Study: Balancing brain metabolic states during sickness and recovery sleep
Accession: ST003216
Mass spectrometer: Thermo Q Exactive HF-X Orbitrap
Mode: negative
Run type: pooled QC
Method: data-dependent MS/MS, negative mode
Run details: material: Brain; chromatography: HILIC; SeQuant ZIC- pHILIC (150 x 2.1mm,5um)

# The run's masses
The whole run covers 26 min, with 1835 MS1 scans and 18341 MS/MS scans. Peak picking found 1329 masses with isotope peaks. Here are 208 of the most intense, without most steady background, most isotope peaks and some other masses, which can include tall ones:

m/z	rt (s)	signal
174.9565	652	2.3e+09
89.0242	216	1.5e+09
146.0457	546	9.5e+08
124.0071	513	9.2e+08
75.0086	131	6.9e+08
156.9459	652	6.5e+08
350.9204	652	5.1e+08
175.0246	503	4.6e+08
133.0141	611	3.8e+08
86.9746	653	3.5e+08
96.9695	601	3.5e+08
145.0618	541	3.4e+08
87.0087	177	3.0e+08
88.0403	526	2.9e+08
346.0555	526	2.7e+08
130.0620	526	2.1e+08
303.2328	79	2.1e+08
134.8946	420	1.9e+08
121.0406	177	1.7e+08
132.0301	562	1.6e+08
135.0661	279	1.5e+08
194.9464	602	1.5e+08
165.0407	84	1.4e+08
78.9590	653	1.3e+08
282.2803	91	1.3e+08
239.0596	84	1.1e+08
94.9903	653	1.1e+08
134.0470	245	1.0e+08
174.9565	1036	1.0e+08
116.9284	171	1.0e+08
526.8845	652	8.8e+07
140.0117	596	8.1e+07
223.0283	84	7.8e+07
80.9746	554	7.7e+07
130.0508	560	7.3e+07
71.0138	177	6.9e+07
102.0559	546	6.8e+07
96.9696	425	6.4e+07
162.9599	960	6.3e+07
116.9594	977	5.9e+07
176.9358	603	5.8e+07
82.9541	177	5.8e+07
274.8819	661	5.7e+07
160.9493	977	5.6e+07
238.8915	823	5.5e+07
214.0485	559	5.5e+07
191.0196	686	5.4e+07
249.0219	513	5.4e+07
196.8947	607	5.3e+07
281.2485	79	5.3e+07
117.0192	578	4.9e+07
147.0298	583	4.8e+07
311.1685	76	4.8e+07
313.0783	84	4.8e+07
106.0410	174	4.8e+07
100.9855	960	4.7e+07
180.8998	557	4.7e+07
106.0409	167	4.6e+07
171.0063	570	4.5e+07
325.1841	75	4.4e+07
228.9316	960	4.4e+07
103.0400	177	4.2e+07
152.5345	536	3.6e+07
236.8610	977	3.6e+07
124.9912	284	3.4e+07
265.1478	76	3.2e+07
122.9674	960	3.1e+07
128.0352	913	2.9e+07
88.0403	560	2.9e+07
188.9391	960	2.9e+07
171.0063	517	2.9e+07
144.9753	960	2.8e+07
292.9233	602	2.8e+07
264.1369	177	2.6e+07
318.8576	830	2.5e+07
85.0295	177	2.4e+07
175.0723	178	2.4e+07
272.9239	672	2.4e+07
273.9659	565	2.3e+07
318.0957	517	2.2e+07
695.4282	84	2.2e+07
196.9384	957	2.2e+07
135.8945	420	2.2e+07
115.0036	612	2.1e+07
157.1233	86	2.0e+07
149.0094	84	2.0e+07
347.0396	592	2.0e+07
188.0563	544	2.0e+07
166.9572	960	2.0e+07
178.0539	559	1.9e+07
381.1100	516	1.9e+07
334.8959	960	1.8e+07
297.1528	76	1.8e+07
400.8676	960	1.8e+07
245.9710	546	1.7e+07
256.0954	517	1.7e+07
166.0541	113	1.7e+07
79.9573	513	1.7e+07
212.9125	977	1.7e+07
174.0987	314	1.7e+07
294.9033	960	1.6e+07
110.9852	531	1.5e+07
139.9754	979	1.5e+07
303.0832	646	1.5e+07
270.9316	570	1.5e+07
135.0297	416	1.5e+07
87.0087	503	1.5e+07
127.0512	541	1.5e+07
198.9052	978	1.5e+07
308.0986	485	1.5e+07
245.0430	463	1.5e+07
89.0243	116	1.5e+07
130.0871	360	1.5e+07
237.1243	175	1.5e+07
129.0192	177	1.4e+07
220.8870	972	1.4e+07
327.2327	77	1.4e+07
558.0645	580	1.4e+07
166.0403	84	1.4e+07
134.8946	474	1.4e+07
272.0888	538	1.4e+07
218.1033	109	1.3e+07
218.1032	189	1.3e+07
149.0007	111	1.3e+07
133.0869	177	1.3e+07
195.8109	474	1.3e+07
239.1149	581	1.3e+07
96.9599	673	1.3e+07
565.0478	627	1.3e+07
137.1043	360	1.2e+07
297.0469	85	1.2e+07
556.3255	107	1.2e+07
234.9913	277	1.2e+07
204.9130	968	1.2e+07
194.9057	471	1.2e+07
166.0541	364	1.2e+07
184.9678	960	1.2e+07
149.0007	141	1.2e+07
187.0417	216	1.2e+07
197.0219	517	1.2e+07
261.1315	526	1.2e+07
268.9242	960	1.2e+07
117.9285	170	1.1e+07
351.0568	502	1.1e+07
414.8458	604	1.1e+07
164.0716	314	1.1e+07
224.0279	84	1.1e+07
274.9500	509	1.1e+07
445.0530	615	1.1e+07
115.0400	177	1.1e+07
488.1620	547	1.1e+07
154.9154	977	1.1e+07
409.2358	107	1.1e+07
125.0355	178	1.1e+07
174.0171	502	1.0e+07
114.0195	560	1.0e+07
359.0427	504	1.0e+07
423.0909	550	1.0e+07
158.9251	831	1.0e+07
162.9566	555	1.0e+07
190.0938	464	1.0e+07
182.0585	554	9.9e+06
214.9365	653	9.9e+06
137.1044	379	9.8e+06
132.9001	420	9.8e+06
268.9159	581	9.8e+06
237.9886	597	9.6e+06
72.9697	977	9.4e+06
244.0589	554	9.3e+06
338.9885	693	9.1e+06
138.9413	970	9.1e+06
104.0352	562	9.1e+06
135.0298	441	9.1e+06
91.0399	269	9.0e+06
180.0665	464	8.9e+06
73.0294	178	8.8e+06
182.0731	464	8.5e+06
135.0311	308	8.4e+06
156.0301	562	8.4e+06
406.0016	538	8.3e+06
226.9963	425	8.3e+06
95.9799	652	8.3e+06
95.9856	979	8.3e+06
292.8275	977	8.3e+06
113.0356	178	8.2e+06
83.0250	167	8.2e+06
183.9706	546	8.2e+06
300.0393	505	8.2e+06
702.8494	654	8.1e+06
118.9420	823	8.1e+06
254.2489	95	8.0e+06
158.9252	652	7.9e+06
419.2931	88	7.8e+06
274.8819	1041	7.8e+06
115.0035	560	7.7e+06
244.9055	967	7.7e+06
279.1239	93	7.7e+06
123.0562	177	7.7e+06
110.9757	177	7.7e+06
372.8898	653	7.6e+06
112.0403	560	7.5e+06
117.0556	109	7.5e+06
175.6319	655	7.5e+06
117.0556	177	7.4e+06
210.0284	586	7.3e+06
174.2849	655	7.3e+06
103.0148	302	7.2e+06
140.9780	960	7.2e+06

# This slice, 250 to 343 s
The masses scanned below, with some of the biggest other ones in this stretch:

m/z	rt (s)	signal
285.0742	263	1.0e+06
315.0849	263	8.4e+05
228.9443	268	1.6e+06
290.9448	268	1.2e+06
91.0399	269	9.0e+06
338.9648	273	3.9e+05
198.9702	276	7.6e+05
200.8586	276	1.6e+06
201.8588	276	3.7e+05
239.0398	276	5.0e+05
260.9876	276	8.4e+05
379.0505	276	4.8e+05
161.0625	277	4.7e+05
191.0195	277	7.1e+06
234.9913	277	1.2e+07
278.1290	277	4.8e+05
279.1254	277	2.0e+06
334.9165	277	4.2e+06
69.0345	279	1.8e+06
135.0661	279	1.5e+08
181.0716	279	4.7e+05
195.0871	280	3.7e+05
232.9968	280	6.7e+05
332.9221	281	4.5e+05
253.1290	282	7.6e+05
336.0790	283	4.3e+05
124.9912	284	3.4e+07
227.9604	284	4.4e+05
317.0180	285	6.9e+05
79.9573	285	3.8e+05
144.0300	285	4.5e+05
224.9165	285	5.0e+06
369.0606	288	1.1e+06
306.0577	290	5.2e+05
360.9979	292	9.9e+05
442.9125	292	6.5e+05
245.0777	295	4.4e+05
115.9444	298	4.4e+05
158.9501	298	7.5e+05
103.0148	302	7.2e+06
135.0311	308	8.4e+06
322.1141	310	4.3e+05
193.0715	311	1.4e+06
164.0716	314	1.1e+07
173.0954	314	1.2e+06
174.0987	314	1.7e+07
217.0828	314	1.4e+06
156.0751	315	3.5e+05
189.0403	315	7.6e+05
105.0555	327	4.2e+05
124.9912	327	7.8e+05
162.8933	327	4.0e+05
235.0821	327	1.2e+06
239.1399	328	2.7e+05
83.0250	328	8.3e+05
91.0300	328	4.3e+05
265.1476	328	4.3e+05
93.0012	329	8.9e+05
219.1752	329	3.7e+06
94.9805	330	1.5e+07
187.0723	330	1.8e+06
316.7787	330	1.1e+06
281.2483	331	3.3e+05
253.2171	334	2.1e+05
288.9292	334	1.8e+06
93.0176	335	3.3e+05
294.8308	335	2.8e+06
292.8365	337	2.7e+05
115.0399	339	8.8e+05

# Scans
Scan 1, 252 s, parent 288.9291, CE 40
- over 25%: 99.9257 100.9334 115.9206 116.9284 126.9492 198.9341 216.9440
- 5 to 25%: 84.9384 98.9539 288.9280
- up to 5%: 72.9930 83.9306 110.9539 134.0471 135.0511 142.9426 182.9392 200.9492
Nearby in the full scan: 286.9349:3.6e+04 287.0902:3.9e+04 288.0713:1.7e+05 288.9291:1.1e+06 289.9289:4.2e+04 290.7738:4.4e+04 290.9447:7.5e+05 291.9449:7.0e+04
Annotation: Reads as inorganic or metal-containing ion.

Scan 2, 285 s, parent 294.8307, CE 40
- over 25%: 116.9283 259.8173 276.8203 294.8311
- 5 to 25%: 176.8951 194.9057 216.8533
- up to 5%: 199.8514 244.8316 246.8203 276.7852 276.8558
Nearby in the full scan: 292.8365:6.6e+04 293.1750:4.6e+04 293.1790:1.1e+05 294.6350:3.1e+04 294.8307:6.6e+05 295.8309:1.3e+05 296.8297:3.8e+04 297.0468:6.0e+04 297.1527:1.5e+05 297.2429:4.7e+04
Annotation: Reads as inorganic or metal-containing ion.

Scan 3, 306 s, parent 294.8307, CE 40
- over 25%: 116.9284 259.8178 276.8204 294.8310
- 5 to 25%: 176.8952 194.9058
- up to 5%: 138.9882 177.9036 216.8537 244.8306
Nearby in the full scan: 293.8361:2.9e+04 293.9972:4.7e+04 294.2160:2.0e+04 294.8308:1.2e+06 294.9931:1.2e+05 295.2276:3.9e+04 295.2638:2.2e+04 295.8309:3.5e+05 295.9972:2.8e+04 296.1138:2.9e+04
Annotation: Reads as inorganic or metal-containing ion.

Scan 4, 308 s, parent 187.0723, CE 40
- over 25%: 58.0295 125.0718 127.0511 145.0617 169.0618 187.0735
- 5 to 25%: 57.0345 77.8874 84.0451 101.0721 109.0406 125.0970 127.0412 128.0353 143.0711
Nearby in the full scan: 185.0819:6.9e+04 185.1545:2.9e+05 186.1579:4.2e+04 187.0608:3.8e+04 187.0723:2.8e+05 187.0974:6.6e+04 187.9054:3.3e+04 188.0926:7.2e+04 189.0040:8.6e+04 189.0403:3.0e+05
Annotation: Putatively Aceglutamide (C7H12N2O4, [M-H]-): CC(=O)NC(CCC(N)=O)C(=O)O.
Peak assignments:
  m/z 187.0735 C7H11N2O4- (precursor)
  m/z 169.0618 C7H9N2O3- (loss of H2O)
  m/z 145.0617 C5H9N2O3- (loss of C2H2O)
  m/z 128.0353 C5H6NO3- (loss of C2H5NO)
  m/z 127.0511 C5H7N2O2- (loss of C2H4O2)
  m/z 125.0718 C6H9N2O- (loss of CH2O3)
  m/z 109.0406 C5H5N2O- (loss of C2H6O3)
  m/z 101.0721 C4H9N2O- (loss of C3H2O3)
  m/z 84.0451 C4H6NO- (loss of C3H5NO3)
  m/z 58.0295 C2H4NO- (loss of C5H7NO3)

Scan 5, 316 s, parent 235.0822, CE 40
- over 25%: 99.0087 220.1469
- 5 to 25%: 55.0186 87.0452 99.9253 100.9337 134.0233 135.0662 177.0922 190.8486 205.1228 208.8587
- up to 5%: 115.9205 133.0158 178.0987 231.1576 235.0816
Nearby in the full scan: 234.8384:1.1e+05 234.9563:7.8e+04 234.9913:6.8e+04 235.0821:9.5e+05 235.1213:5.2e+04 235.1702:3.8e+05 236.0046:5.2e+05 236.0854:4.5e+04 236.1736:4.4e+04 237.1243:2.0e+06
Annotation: Ion C9H15O7-, likely [M-H]- of C9H16O7; structure open.
Peak assignments:
  m/z 235.0816 C9H15O7- (precursor)
  m/z 135.0662 C5H11O4- (loss of C4H4O3)
  m/z 99.0087 C4H3O3- (loss of C5H12O4)
  m/z 87.0452 C4H7O2- (loss of C5H8O5)
  m/z 55.0186 C3H3O- (loss of C6H12O6)
Structure candidates for C9H16O7 [M-H]-, most likely first:
  O=C(O)CCC(=O)OCC(CO)(CO)CO (0.43)
  not listed (0.57)

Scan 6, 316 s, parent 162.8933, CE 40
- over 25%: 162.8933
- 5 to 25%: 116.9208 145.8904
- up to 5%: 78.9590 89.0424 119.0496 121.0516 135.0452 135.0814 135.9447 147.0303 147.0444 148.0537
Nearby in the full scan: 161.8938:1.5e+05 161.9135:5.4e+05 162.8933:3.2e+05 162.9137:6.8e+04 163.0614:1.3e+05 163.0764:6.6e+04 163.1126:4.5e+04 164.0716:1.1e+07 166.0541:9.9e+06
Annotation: No annotation. The spectrum may be mixed.

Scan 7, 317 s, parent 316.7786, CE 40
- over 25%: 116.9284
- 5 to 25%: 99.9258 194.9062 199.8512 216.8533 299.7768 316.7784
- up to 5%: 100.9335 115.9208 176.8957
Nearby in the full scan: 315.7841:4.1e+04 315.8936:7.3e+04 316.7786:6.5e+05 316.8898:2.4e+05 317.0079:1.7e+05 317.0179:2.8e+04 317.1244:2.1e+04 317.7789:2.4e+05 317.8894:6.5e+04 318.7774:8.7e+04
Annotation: Reads as inorganic or metal-containing ion.

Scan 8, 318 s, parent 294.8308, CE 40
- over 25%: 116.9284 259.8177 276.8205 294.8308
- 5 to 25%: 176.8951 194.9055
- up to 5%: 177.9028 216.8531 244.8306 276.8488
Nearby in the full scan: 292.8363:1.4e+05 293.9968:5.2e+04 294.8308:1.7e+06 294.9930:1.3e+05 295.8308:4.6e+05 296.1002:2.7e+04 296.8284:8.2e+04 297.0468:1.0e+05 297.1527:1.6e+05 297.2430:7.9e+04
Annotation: Reads as inorganic or metal-containing ion.

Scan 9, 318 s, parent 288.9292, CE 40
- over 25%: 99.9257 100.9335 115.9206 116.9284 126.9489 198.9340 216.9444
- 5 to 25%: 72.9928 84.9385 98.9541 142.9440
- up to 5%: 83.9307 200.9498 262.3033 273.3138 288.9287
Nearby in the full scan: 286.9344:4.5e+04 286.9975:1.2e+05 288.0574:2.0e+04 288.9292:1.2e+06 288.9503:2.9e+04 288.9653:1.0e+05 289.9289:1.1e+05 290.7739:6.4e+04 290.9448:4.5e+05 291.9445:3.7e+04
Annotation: Reads as inorganic or metal-containing ion.

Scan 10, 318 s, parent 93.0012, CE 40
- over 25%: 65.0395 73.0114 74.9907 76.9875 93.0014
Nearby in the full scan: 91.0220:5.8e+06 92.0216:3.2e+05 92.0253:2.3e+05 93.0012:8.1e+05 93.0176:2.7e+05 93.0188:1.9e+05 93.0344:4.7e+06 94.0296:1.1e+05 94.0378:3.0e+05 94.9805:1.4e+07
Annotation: Ion formula probably C2H5O2S-. Another ion of the same compound would help confirm this. The spectrum may be mixed.

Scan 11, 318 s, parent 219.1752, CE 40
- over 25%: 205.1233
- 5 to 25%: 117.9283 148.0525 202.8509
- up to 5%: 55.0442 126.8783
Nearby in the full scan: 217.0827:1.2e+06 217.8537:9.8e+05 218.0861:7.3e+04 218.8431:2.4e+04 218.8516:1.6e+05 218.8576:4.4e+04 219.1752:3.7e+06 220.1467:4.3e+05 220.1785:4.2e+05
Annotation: Ion formula probably C15H23O-. Much of the strong signal is not assigned to this ion.

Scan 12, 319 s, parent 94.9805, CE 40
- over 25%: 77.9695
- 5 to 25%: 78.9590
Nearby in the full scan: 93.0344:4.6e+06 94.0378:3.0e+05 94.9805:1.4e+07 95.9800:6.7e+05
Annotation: Reads as inorganic or metal-containing ion. This scan alone may not settle the call.

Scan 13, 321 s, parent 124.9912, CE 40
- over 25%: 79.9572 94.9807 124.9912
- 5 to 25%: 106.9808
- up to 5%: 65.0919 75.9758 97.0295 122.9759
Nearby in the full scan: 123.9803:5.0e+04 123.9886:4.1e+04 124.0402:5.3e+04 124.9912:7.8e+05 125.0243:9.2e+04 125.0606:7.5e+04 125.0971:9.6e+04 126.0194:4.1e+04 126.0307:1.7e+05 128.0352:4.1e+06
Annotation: [M-H]- of C2H6O4S, probably Isethionic acid, O=S(=O)(O)CCO.
Peak assignments:
  m/z 124.9912 C2H5O4S- (precursor)
  m/z 106.9808 C2H3O3S- (loss of H2O)
  m/z 94.9807 CH3O3S- (loss of CH2O)
Structure candidates for C2H6O4S [M-H]-, most likely first:
  Isethionic acid, O=S(=O)(O)CCO (0.87)
  not listed (0.13)

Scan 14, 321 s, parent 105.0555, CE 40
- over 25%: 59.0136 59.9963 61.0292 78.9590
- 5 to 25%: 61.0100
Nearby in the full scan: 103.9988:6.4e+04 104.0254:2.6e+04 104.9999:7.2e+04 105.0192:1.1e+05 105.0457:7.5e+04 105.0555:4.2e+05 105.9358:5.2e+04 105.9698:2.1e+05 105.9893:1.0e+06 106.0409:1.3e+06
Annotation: Tentatively Diethylene glycol, OCCOCCO or a related isomer (C4H10O3, [M-H]-).

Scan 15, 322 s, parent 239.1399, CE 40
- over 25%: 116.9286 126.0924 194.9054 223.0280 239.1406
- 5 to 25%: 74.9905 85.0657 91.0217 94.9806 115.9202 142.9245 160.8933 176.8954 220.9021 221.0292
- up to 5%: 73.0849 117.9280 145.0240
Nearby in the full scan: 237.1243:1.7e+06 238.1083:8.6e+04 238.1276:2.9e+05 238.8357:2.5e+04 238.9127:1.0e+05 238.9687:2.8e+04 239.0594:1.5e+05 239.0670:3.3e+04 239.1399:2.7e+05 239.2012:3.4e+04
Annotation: By mass alone: 126.0924 C7H12NO-, 85.0657 C5H9O-. The spectrum may be mixed.

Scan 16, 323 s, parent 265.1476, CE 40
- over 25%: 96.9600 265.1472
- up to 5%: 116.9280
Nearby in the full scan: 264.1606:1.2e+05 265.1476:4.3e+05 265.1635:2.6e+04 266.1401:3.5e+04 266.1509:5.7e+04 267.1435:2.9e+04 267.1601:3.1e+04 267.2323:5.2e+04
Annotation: Ion C12H25O4S-, likely [M-H]- of C12H26O4S; structure open. Likely class: Organic sulfuric acids and derivatives.
Peak assignments:
  m/z 265.1472 C12H25O4S- (precursor)
  m/z 96.9600 HO4S- (loss of C12H24)

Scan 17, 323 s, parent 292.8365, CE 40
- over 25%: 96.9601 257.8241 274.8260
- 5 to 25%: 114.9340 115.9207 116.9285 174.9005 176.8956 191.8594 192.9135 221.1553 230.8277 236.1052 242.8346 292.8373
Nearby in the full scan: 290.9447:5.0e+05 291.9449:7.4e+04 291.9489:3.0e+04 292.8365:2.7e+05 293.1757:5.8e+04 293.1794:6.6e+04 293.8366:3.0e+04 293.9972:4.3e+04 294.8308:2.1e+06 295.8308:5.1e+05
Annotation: Reads as inorganic or metal-containing ion.

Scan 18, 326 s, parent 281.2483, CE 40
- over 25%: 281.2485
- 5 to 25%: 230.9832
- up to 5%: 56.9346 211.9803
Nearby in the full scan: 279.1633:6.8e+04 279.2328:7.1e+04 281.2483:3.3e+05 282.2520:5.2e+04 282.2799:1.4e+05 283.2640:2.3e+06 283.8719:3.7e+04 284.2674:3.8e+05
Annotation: Ion C18H33O2-, likely [M-H]- of C18H34O2; structure open.

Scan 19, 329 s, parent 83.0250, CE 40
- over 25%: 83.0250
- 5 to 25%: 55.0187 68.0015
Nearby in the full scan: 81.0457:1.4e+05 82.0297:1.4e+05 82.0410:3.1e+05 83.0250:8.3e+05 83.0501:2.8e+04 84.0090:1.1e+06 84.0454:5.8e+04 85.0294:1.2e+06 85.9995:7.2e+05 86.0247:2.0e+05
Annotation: Ion C3H3N2O-, likely [M-H]- of C3H4N2O; structure open.

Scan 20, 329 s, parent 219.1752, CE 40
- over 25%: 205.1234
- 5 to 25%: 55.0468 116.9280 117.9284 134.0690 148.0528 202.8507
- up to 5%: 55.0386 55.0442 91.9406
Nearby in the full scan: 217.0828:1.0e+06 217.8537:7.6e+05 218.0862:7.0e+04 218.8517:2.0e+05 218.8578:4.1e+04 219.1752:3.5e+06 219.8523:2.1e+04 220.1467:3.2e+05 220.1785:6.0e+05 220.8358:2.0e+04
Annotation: Ion formula probably C15H23O-. Much of the strong signal is not assigned to this ion.

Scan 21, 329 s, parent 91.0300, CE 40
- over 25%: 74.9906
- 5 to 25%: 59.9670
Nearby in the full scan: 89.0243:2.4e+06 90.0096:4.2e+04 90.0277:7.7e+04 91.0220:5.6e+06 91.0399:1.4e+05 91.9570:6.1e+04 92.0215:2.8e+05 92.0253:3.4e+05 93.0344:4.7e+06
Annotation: Ion formula probably C5H3N2-. Another ion of the same compound would help confirm this. Much of the strong signal is not assigned to this ion. The spectrum may be mixed.

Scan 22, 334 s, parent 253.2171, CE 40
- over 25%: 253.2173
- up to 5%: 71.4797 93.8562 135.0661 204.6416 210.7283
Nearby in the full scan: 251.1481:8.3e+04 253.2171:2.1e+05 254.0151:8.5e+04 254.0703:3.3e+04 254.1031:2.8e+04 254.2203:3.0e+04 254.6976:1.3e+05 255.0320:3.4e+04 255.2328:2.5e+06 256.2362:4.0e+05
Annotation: The ion is C16H29O2-. This scan alone may not settle the call.

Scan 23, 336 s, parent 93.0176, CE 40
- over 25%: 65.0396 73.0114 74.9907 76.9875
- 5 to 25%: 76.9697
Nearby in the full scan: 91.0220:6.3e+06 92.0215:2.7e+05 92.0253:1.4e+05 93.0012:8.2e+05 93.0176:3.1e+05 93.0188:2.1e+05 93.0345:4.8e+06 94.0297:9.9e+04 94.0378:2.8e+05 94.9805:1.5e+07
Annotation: Mass differences fit HF to 73.0114. The spectrum may be mixed.

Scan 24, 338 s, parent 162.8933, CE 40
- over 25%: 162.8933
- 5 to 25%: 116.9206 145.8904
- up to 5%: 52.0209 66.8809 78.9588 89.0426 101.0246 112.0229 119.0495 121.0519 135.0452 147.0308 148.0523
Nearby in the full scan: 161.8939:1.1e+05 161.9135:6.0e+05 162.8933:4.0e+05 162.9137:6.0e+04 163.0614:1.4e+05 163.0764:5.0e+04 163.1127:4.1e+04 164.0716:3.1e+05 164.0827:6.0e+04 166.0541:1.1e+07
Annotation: No confident match or formula.

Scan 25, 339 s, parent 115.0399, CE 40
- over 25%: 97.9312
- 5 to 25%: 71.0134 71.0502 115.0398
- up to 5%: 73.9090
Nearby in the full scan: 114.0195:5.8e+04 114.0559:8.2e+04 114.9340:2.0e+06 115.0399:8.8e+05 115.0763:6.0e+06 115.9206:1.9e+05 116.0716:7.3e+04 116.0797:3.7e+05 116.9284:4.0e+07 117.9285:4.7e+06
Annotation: Ion C5H7O3-, likely [M-H]- of C5H8O3; structure open. The spectrum may be mixed.

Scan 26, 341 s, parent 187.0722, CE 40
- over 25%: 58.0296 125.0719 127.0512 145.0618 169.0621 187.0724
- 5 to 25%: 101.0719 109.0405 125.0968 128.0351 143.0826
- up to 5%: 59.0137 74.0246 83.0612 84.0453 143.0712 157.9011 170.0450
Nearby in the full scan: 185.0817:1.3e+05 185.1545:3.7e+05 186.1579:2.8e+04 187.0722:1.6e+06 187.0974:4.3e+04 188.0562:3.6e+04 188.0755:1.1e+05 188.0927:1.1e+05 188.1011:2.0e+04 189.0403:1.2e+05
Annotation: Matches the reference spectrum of Aceglutamide. Formula C7H12N2O4, ion [M-H]-, structure CC(=O)NC(CCC(N)=O)C(=O)O.
Peak assignments:
  m/z 187.0724 C7H11N2O4- (precursor)
  m/z 170.0450 C7H8NO4- (loss of NH3)
  m/z 169.0621 C7H9N2O3- (loss of H2O)
  m/z 145.0618 C5H9N2O3- (loss of C2H2O)
  m/z 143.0826 C6H11N2O2- (loss of CO2)
  m/z 128.0351 C5H6NO3- (loss of C2H5NO)
  m/z 127.0512 C5H7N2O2- (loss of C2H4O2)
  m/z 125.0719 C6H9N2O- (loss of CH2O3)
  m/z 109.0405 C5H5N2O- (loss of C2H6O3)
  m/z 101.0719 C4H9N2O- (loss of C3H2O3)
  m/z 84.0453 C4H6NO- (loss of C3H5NO3)
  m/z 83.0612 C4H7N2- (loss of C3H4O4)
  m/z 58.0296 C2H4NO- (loss of C5H7NO3)

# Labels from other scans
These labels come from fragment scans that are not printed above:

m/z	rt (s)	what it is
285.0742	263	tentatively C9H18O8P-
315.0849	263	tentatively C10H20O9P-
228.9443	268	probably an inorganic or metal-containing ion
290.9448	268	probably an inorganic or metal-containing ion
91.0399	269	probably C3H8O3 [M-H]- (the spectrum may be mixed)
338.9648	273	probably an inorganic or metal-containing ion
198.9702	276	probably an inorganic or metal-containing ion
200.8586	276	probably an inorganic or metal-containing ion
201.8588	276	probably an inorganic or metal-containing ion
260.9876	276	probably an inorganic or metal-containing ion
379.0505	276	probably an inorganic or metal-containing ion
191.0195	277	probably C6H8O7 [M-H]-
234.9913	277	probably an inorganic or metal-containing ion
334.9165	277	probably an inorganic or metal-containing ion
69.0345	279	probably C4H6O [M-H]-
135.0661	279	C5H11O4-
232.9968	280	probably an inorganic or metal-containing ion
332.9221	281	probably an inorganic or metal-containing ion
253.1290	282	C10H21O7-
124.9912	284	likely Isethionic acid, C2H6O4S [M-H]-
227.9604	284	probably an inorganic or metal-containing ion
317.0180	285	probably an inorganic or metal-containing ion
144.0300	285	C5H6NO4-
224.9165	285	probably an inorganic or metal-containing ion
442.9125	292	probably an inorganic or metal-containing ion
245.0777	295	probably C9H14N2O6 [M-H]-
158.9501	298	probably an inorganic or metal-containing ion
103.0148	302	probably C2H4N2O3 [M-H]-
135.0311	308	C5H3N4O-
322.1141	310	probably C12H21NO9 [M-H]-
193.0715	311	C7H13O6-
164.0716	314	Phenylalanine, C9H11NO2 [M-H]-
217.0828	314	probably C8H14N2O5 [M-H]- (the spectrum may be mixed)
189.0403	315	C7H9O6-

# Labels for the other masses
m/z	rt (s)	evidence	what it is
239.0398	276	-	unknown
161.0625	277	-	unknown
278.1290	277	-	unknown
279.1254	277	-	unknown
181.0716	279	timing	probably [M+HCOO]- of the molecule that gives 135.0661 (C5H12O4)
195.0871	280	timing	probably [M+CH3COO]- of the molecule that gives 135.0661 (C5H12O4)
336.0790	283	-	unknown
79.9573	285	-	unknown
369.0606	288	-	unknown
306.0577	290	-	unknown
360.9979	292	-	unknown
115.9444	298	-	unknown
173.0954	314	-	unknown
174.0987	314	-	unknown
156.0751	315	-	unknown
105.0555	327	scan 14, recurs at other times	tentatively Diethylene glycol or an isomer, C4H10O3 [M-H]-, usually a lab contaminant (perhaps background, or a peak's tail)
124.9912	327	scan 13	likely Isethionic acid, C2H6O4S [M-H]-
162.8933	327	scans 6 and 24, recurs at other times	unknown (perhaps background, or a peak's tail)
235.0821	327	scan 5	probably C9H16O7 [M-H]-
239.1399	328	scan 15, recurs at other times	unknown (perhaps background, or a peak's tail)
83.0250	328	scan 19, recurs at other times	probably C3H4N2O [M-H]- (perhaps background, or a peak's tail)
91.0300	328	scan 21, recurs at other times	tentatively C5H3N2- (the spectrum may be mixed) (perhaps background, or a peak's tail)
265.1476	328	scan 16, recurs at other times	probably C12H26O4S [M-H]- (perhaps background, or a peak's tail)
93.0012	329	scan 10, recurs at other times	tentatively C2H5O2S- (the spectrum may be mixed) (perhaps background, or a peak's tail)
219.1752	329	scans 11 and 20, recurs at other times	tentatively C15H23O- (the spectrum may be mixed) (perhaps background, or a peak's tail)
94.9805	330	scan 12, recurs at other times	probably an inorganic or metal-containing ion (perhaps background, or a peak's tail)
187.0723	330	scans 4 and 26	putatively Aceglutamide, C7H12N2O4 [M-H]-
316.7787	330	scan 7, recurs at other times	probably an inorganic or metal-containing ion (perhaps background, or a peak's tail)
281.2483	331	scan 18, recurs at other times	probably C18H34O2 [M-H]- (perhaps background, or a peak's tail)
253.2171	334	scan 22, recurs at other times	probably C16H29O2- (perhaps background, or a peak's tail)
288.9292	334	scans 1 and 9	probably an inorganic or metal-containing ion
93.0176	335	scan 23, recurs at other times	unknown (perhaps background, or a peak's tail)
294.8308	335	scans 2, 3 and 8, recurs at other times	probably an inorganic or metal-containing ion (perhaps background, or a peak's tail)
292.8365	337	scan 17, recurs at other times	probably an inorganic or metal-containing ion (perhaps background, or a peak's tail)
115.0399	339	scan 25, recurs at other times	probably C5H8O3 [M-H]- (the spectrum may be mixed) (perhaps background, or a peak's tail)

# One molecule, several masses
- At 279 s, 3 masses probably come from one molecule, C5H12O4: 135.0661 [M-H]-, 181.0716 [M+HCOO]- and 195.0871 [M+CH3COO]-.